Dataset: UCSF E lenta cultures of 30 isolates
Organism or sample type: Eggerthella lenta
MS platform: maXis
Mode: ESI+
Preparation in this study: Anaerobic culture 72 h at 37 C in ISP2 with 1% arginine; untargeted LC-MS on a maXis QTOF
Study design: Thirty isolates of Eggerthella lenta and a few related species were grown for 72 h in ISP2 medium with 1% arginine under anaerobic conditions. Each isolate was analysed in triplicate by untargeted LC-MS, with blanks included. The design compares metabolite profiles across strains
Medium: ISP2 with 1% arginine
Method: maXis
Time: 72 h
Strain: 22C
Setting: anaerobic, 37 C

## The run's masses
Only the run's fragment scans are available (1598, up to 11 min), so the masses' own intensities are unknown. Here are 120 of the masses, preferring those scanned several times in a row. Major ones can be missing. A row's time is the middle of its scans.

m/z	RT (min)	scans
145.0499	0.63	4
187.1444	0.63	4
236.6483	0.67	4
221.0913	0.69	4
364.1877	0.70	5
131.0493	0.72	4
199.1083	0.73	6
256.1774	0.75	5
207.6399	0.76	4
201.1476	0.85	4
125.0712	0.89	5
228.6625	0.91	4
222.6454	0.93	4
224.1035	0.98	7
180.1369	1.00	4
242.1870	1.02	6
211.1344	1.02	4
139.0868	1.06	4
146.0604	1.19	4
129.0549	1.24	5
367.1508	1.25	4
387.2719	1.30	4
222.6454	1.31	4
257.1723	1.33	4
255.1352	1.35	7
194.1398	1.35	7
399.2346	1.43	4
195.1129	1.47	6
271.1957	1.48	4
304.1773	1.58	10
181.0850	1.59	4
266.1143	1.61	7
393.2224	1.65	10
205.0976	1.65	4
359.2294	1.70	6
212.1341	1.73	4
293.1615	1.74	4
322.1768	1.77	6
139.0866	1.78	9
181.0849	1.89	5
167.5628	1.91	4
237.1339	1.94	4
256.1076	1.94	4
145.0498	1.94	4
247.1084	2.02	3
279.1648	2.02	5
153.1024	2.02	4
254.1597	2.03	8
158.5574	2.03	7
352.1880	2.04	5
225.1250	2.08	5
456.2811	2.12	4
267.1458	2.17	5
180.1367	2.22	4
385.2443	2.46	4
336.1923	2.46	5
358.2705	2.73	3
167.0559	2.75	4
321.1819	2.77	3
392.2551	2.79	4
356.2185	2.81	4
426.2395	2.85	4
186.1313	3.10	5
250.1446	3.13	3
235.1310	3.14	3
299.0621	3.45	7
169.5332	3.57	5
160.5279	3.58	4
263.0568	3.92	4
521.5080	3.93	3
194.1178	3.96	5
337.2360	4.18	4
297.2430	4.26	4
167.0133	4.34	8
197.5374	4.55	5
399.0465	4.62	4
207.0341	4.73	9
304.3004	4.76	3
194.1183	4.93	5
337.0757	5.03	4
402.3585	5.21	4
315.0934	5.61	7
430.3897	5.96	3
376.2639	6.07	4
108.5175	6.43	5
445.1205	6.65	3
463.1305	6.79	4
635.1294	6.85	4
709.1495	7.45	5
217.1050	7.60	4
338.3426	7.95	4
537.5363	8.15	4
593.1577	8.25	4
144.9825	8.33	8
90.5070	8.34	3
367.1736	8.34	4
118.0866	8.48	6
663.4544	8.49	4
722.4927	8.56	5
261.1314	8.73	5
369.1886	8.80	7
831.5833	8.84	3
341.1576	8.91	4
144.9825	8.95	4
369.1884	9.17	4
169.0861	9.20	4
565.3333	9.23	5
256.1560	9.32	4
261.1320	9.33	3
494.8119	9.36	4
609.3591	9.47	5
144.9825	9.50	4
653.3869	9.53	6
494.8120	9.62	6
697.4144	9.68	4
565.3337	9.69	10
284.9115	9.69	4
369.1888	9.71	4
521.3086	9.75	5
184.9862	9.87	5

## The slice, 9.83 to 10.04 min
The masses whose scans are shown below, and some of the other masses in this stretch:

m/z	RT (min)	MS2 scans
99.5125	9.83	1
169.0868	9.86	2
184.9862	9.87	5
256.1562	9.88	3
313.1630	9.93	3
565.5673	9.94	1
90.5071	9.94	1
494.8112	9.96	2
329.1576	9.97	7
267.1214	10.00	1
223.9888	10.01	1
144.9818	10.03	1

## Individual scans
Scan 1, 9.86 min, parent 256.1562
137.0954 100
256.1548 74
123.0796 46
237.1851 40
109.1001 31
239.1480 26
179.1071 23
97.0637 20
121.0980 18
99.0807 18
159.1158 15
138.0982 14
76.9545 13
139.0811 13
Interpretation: Ion formula probably C13H22NO4+. A better scan would help confirm this.

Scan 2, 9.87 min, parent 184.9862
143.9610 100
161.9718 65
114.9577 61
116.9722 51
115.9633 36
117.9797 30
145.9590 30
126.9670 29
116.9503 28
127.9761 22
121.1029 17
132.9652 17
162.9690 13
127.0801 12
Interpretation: Likely inorganic or metal-containing ion.

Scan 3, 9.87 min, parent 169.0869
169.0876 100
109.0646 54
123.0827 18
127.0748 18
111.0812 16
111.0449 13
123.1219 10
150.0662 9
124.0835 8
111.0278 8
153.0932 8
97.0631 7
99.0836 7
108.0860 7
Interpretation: Ion formula probably C9H13O3+.
Fragment ions:
- 109.0646 C7H9O+
- 111.0449 C6H7O2+
- 111.0812 C7H11O+
- 127.0748 C7H11O2+
- 169.0876 C9H13O3+ precursor

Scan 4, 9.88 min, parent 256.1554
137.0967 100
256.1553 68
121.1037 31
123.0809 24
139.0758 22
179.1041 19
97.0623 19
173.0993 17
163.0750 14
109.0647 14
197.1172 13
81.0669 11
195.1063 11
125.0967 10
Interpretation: Ion formula probably C13H22NO4+.
Fragment ions:
- 109.0647 C7H9O+
- 123.0809 C8H11O+
- 125.0967 C8H13O+
- 137.0967 C9H13O+
- 139.0758 C8H11O2+
- 163.0750 C10H11O2+
- 197.1172 C11H17O3+
- 256.1553 C13H22NO4+ precursor

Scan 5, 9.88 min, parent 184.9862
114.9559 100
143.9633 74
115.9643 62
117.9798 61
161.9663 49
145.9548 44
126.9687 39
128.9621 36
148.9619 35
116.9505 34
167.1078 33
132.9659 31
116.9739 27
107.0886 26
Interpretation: Likely inorganic or metal-containing ion.

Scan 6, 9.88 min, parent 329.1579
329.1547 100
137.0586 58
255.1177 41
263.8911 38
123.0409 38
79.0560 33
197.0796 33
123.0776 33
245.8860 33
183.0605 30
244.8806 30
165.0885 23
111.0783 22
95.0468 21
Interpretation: No confident match or formula.

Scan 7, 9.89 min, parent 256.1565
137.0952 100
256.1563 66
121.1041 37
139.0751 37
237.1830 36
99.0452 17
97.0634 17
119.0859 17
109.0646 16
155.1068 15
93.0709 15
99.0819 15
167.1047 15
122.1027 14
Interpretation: Ion formula probably C13H22NO4+. A better scan would help confirm this.

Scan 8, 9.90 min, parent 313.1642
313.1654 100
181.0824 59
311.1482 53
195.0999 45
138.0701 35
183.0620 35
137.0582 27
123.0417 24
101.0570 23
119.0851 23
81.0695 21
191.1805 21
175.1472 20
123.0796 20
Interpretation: Ion formula probably C16H25O6+. A better scan would help confirm this. Some main peaks are unassigned, so the spectrum may be mixed.

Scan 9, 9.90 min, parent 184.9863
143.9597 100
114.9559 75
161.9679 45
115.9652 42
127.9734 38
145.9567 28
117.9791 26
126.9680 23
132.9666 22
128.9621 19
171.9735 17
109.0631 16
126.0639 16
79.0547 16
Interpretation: Likely inorganic or metal-containing ion.

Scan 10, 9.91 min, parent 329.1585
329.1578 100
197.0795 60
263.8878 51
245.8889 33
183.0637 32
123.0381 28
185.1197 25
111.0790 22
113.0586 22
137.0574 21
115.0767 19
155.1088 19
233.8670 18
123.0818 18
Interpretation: Ion formula probably C14H26NaO7+. Another ion of the same compound would help confirm this. Some main peaks are unassigned, so the spectrum may be mixed.

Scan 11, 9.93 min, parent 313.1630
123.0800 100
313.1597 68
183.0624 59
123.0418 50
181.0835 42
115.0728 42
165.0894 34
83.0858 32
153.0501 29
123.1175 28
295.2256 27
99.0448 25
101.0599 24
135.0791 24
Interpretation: Low-mass fragments fit 123.1175 C9H15+, 99.0448 C5H7O2+, 83.0858 C6H11+.

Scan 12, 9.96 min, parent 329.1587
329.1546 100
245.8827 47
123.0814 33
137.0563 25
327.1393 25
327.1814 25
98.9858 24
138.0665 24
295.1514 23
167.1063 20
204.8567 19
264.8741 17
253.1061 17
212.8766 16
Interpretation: Mass differences fit C6H10O5 to 167.1063. Low-mass fragments fit 123.0814 C8H11O+.

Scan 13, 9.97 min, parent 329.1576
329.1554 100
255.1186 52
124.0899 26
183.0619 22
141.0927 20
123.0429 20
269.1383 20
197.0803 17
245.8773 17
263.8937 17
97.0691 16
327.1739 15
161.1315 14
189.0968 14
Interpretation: Not annotated.

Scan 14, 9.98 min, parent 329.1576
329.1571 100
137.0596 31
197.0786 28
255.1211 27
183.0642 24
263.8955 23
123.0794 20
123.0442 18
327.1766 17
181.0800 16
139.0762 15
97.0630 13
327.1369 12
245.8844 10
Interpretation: Ion formula probably C14H26NaO7+. Another ion of the same compound would help confirm this.

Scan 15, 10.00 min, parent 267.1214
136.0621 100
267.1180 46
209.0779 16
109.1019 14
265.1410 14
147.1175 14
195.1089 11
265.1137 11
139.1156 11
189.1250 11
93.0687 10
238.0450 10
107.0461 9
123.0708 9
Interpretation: C10H15N6O3+; most likely C10H14N6O3 as [M+H]+. No structure assigned. A better scan would help confirm this.
Fragment ions:
- 107.0461 C2H7N2O3+
- 136.0621 C5H6N5+
- 209.0779 C7H9N6O2+
- 267.1180 C10H15N6O3+ precursor

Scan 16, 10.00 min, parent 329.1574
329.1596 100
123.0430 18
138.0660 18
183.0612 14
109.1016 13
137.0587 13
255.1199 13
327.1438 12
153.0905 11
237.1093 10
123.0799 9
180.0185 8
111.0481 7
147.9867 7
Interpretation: Ion formula probably C14H26NaO7+. Another ion of the same compound would help confirm this.

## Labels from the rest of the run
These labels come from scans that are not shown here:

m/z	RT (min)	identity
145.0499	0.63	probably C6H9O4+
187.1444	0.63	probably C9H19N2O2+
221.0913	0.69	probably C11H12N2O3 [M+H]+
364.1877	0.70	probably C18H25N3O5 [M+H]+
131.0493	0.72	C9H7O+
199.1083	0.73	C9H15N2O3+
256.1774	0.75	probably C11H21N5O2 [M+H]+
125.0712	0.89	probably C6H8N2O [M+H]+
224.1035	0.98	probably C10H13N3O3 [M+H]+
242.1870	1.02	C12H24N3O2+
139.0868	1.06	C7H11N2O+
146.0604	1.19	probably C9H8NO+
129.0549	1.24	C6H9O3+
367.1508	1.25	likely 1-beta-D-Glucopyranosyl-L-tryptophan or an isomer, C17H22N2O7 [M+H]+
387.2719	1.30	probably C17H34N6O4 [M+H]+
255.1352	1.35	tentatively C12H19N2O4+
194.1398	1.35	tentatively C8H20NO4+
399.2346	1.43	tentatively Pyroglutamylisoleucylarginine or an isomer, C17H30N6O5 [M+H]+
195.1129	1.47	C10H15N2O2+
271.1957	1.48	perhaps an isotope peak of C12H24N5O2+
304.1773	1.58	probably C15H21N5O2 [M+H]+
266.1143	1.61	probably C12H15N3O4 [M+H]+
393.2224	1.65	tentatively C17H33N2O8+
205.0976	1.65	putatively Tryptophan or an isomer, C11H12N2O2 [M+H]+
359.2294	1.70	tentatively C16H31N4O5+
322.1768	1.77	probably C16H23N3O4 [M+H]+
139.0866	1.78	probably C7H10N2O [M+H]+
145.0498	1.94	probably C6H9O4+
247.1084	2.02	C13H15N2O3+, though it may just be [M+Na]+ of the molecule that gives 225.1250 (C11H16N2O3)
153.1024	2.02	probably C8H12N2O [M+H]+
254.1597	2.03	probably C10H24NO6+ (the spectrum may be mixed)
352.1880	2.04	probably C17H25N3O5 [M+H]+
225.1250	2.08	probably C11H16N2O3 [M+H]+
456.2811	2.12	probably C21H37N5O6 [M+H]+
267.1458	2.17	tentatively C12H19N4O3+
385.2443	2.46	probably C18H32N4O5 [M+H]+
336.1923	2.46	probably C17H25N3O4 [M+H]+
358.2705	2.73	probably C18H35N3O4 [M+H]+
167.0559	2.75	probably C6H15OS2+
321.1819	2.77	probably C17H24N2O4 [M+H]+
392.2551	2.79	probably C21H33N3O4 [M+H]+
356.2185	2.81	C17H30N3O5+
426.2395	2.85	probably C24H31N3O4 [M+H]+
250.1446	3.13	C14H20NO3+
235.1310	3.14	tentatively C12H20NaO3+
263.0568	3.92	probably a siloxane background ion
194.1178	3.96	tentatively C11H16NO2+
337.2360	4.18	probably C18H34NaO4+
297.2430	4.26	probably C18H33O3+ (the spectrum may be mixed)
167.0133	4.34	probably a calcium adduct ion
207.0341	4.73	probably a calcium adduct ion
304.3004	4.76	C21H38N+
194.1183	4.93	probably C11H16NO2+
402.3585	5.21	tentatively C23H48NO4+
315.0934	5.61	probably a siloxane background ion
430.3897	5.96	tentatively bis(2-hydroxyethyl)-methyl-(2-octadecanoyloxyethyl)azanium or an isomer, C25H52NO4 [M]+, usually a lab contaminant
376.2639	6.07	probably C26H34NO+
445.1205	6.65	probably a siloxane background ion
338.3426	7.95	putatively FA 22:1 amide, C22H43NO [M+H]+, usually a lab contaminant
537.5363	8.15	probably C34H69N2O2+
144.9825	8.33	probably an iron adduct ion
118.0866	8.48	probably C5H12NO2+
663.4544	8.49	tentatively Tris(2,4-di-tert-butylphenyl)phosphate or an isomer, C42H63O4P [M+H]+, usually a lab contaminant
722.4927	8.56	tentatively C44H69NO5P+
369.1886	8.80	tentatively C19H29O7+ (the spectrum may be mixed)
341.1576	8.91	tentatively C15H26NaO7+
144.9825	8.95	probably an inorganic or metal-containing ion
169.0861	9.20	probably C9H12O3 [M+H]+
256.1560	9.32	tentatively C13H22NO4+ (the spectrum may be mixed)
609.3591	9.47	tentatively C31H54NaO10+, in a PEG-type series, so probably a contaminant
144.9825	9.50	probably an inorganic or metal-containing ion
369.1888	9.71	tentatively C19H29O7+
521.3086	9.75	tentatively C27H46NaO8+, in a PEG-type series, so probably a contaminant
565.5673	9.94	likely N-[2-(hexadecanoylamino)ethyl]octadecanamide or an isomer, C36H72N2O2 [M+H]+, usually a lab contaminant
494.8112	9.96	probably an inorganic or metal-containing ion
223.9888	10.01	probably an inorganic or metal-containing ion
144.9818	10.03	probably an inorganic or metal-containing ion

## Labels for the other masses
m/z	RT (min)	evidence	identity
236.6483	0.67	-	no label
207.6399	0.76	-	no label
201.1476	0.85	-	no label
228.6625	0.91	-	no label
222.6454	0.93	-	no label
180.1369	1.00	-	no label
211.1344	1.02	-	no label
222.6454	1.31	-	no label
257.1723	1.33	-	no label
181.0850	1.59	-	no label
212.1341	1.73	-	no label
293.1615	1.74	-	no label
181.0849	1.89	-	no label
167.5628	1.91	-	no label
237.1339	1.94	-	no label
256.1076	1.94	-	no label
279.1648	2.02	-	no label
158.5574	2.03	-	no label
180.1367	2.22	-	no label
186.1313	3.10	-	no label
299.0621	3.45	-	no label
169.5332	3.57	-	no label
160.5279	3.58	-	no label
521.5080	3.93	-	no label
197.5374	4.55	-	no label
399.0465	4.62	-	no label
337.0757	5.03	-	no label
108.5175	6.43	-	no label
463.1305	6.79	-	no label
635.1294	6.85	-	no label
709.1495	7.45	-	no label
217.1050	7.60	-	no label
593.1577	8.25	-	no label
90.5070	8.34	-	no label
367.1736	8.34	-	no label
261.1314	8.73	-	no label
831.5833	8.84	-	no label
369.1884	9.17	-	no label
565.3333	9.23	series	likely a PEG-type polymer or detergent, one of a series with steps of C2H4O
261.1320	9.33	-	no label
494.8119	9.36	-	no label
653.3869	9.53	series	likely a PEG-type polymer or detergent, one of a series with steps of C2H4O
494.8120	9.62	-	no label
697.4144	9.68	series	likely a PEG-type polymer or detergent, one of a series with steps of C2H4O
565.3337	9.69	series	likely a PEG-type polymer or detergent, one of a series with steps of C2H4O
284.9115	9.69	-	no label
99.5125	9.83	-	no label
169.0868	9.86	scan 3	tentatively C9H13O3+
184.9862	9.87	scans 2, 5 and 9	probably an inorganic or metal-containing ion
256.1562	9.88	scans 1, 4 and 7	tentatively C13H22NO4+
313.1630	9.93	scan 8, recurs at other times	tentatively C16H25O6+ (the spectrum may be mixed) (perhaps background, or a peak's tail)
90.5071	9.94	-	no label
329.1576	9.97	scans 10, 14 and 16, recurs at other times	tentatively C14H26NaO7+ (the spectrum may be mixed) (perhaps background, or a peak's tail)
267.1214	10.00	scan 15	probably C10H14N6O3 [M+H]+